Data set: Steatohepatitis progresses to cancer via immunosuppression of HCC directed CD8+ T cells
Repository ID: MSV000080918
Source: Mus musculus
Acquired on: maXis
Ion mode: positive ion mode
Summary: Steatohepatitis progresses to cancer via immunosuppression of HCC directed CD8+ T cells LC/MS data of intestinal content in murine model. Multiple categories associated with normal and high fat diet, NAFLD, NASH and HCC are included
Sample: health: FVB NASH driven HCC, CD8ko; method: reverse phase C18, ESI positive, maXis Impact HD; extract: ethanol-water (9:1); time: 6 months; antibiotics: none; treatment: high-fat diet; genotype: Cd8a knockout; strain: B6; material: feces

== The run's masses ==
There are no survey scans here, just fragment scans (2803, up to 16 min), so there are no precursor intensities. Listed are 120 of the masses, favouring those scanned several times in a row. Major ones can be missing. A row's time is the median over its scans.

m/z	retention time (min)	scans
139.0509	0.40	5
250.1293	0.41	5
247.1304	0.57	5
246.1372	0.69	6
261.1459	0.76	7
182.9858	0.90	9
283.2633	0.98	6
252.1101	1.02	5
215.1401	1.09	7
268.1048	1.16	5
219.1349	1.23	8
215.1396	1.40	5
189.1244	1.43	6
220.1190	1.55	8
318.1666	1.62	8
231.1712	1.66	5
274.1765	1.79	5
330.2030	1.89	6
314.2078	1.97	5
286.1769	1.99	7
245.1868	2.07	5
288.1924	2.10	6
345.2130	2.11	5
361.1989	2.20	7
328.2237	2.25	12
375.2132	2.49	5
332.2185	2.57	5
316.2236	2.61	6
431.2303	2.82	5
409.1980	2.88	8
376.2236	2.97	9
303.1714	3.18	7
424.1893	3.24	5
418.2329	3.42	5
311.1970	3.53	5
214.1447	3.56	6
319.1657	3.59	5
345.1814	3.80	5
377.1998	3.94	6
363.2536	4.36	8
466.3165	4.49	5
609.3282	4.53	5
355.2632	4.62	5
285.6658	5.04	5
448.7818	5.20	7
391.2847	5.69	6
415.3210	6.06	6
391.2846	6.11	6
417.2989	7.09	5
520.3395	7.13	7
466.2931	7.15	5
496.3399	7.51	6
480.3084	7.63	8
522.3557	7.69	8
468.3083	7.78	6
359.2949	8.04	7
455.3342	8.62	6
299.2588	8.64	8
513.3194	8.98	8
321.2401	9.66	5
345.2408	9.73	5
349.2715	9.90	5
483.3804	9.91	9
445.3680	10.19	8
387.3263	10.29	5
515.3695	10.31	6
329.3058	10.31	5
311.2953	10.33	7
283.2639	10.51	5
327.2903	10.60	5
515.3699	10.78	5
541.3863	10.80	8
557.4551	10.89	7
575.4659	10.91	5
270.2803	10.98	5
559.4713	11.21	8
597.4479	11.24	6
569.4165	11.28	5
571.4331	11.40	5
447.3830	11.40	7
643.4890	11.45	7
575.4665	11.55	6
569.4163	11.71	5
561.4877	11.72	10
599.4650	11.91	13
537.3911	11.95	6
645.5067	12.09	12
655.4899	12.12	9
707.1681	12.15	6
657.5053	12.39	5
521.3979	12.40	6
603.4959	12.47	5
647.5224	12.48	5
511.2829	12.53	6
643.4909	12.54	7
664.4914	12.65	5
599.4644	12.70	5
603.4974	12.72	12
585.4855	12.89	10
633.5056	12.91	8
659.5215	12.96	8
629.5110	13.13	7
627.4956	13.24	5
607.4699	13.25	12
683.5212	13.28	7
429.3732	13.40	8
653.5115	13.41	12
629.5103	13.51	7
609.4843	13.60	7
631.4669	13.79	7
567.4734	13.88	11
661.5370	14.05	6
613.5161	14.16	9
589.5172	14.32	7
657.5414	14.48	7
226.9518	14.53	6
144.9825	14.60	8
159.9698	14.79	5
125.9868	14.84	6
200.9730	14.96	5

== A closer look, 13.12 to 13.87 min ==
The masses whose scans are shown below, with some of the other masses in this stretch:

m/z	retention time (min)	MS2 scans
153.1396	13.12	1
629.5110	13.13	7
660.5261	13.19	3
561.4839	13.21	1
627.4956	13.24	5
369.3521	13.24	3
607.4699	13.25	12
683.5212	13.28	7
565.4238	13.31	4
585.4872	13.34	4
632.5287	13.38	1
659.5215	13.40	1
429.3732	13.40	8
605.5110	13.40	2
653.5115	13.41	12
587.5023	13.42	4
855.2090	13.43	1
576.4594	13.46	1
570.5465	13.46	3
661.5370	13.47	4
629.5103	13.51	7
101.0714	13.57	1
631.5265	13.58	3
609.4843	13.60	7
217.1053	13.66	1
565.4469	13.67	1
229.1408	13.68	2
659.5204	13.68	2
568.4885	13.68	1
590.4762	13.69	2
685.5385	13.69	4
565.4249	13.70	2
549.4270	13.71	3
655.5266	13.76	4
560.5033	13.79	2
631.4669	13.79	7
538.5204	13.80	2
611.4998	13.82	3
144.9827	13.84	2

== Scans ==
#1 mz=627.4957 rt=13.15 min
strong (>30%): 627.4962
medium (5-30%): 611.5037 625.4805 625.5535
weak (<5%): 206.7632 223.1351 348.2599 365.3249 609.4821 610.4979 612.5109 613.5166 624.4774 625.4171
Tentative composition C40H67O5+. This scan alone may not settle the call.

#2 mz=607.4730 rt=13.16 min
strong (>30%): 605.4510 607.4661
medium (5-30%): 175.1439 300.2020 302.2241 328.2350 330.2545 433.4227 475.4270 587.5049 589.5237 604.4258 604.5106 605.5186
Tentative composition C38H64NaO4+. Another ion of the same compound would help confirm this.

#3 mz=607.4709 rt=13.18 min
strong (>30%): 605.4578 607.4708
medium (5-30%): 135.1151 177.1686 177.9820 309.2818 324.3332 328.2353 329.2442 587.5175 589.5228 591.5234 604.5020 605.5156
Tentative composition C38H64NaO4+. Another ion of the same compound would help confirm this.

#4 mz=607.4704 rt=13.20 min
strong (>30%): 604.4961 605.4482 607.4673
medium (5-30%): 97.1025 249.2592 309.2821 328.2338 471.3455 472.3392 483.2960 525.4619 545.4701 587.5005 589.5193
Tentative composition C38H64NaO4+. Another ion of the same compound would help confirm this.

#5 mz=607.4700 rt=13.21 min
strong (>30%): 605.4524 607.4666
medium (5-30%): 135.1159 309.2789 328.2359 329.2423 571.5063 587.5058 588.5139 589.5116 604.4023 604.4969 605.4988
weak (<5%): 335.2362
Tentative composition C38H64NaO4+. Another ion of the same compound would help confirm this.

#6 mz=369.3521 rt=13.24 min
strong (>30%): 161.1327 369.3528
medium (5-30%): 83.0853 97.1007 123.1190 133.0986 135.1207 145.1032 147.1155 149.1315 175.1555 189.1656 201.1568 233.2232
Ion formula C27H45+; adduct and structure open. Estimated probability 0.95.
Peak formulas, by exact mass:
- 83.0853 C6H11+
- 97.1007 C7H13+
- 123.1190 C9H15+
- 145.1032 C11H13+
- 149.1315 C11H17+
- 161.1327 C12H17+
- 189.1656 C14H21+
- 369.3528 precursor
Candidates for C27H44 [M+H]+, with the chance of each:
- CC(C)CCCC(C)C1CCC2C3C=CC4=CCCCC4(C)C3CCC12C, p=0.14
- Cholesta-3,5-diene, CC(C)CCCC(C)C1CCC2C3CC=C4C=CCCC4(C)C3CCC12C, p=0.13
- CC(C)=CCCC(C)C1CCC2C3CC=C4CCCCC4(C)C3CCC12C, p=0.09
- CC(CCCC1CC1)C1CCC2C3CC=C4CCCCC4(C)C3CCC12C, p=0.05
- CC(CC1CCCC1)C1CCC2C3CC=C4CCCCC4(C)C3CCC12C, p=0.03
- something else, p=0.56

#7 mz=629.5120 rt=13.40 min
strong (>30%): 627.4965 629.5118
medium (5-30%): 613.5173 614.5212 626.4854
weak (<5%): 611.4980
Tentative composition C38H70NaO5+.

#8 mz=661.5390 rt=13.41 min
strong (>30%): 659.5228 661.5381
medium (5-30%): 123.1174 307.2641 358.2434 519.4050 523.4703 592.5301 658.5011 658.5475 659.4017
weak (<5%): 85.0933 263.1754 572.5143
Tentative composition C41H73O6+. This scan alone may not settle the call.

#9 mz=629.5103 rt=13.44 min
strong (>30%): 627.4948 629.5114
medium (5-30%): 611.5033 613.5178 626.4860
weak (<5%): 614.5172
Tentative composition C38H70NaO5+.

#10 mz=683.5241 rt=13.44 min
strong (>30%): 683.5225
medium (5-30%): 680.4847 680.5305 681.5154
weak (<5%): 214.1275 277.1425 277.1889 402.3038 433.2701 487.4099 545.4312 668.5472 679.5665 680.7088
Tentative composition C43H71O6+. This scan alone may not settle the call.

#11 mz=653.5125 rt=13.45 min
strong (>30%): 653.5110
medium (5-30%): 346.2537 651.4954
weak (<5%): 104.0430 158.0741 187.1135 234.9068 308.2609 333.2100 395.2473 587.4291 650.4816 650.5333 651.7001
Tentative composition C40H70NaO5+. Another ion of the same compound would help confirm this.

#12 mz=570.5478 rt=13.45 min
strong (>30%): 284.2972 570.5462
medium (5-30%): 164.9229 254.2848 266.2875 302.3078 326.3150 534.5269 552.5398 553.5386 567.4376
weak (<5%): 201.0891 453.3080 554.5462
Likely the lipid Cer 35:0;O3 (C35H71NO4, [M+H]+). Estimated probability 0.75.
Peak formulas, by exact mass:
- 254.2848 C17H36N+
- 266.2875 C18H36N+
- 284.2972 C18H38NO+
- 302.3078 C18H40NO2+
- 534.5269 C35H68NO2+ (loss of 2 H2O)
- 552.5398 C35H70NO3+ (loss of H2O)
- 570.5462 precursor

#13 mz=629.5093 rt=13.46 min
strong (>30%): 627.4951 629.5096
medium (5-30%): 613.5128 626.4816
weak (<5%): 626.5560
Tentative composition C38H70NaO5+.

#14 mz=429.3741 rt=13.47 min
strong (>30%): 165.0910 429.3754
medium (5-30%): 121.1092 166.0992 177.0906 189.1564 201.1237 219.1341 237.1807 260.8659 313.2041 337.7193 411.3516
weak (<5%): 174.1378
Tentative composition C29H49O2+.

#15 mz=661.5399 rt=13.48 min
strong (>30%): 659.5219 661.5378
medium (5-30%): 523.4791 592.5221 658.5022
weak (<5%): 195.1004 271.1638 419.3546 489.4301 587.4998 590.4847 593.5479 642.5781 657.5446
Tentative composition C41H73O6+. This scan alone may not settle the call.

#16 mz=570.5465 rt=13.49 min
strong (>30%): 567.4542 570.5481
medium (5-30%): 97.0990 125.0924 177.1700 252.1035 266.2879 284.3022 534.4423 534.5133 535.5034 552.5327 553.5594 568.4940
Tentative composition C35H72NO4+.

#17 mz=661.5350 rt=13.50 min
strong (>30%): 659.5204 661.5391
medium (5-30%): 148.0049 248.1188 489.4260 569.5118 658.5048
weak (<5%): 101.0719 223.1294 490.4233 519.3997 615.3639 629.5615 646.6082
Tentative composition C41H73O6+. This scan alone may not settle the call.

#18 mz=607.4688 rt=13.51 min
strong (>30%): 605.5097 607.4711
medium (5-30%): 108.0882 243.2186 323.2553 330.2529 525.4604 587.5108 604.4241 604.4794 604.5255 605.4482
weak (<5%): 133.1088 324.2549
Tentative composition C38H64NaO4+. Another ion of the same compound would help confirm this.

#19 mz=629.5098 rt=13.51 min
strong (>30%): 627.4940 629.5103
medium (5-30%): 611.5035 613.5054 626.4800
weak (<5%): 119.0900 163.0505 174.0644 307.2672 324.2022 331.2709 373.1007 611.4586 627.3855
Tentative composition C40H69O5+. This scan alone may not settle the call.

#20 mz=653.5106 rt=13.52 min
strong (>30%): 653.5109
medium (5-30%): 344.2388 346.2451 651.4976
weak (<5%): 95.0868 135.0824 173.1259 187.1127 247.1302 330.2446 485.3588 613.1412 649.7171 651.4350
Tentative composition C40H70NaO5+. Another ion of the same compound would help confirm this.

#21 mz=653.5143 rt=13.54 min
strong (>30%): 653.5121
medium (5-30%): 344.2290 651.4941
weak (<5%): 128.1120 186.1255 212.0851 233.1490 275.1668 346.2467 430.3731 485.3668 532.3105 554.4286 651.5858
Tentative composition C40H70NaO5+. Another ion of the same compound would help confirm this.

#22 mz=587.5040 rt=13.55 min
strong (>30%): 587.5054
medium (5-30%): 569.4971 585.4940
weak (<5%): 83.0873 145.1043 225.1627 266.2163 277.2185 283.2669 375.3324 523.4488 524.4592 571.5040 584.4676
Tentative composition C38H67O4+. Estimated probability 0.57.
Peak formulas, by exact mass:
- 83.0873 C6H11+
- 225.1627 C17H21+
- 277.2185 C18H29O2+
- 283.2669 C18H35O2+
- 523.4488 C36H59O2+
- 569.4971 C38H65O3+ (loss of H2O)
- 587.5054 precursor

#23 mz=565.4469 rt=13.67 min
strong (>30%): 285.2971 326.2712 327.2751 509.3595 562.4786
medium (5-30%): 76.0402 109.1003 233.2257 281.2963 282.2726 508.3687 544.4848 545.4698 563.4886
By mass alone: 76.0402 C2H6NO2+.

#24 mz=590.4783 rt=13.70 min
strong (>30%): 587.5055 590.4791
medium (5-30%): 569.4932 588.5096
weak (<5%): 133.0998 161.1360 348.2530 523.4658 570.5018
Ion formula C34H65NNaO5+; adduct and structure open. Another ion of the same compound would help confirm this.

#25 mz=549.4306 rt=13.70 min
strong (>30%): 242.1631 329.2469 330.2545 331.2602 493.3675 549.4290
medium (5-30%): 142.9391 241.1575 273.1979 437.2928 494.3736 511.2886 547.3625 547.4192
Mass differences fit C4H8 to 493.3675.

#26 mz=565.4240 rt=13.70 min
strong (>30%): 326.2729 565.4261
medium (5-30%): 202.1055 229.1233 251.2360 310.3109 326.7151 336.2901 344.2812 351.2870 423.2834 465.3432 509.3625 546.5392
Mass differences fit C4H8 to 509.3625.

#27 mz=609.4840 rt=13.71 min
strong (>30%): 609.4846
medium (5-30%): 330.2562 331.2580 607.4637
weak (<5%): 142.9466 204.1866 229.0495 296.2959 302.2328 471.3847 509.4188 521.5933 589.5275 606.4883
Tentative composition C38H66NaO4+. Another ion of the same compound would help confirm this.

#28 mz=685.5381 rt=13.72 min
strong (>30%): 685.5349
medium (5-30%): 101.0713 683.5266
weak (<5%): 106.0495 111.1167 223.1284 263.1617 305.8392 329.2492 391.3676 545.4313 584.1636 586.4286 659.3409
By mass alone: 111.1167 C8H15+, 106.0495 C3H8NO3+, 101.0713 C4H9N2O+.

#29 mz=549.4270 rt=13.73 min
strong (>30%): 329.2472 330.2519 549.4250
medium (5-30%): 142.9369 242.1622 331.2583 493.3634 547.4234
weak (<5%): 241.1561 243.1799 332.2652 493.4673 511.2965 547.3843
Tentative formulas, best first: C32H57N2O5+ 0.24. Mass differences fit C4H8 to 493.3634.

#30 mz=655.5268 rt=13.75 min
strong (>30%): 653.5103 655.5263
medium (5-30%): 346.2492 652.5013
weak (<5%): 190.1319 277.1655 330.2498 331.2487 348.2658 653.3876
Tentative formulas, best first: C37H71N2O7+ 0.19.

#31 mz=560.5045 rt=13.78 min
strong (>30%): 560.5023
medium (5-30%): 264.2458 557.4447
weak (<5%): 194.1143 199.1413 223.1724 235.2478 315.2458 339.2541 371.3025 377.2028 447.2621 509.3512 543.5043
Tentative composition C36H66NO3+. This scan alone may not settle the call.

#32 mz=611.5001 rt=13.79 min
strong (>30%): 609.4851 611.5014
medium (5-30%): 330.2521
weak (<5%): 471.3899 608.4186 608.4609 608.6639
Tentative composition C40H67O4+. This scan alone may not settle the call.

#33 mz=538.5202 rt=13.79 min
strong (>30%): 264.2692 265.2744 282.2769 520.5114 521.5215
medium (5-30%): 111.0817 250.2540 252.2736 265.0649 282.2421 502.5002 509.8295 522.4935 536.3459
Level 3: Cer 18:1;O2/16:0 | C34H67NO3 | [M+H]+.
Peak formulas, by exact mass:
- 111.0817 C7H11O+
- 250.2540 C17H32N+
- 264.2692 C18H34N+
- 282.2421 C17H32NO2+
- 502.5002 C34H64NO+ (loss of 2 H2O)
- 520.5114 C34H66NO2+ (loss of H2O)
- 522.4935 C33H64NO3+ (loss of CH4)

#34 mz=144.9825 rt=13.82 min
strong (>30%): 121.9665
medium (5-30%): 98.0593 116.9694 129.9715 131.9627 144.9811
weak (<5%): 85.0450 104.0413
Likely inorganic or metal-containing ion. Estimated probability 0.80.

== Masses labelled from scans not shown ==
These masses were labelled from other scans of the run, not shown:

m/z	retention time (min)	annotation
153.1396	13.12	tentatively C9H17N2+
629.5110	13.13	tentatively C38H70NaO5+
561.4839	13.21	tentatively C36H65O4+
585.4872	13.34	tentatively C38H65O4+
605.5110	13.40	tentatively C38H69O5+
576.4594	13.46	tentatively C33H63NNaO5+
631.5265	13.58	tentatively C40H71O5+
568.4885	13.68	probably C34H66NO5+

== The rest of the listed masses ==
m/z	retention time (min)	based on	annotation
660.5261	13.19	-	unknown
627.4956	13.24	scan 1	tentatively C40H67O5+
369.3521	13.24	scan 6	C27H45+
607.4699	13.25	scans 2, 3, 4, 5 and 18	tentatively C38H64NaO4+
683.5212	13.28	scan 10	tentatively C43H71O6+
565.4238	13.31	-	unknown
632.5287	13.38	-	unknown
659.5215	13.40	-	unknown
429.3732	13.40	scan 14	tentatively C29H49O2+
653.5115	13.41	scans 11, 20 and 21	tentatively C40H70NaO5+
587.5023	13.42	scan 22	tentatively C38H67O4+
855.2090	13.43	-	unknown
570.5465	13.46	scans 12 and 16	likely Cer 35:0;O3, C35H71NO4 [M+H]+
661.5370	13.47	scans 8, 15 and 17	tentatively C41H73O6+
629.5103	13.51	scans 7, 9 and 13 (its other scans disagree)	tentatively C38H70NaO5+
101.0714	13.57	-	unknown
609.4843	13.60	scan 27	tentatively C38H66NaO4+
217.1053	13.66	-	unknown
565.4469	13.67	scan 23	unknown
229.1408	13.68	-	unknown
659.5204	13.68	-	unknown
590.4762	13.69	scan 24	probably C34H65NNaO5+
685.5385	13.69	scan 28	unknown
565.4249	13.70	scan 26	unknown
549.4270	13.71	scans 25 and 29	unknown
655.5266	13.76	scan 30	unknown
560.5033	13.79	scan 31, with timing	tentatively C36H66NO3+, though it may just be [M+Na]+ of the molecule that gives 538.5204 (Cer 18:1;O2/16:0)
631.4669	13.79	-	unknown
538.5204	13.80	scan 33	Cer 18:1;O2/16:0, C34H67NO3 [M+H]+
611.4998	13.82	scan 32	tentatively C40H67O4+
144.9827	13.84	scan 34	probably an inorganic or metal-containing ion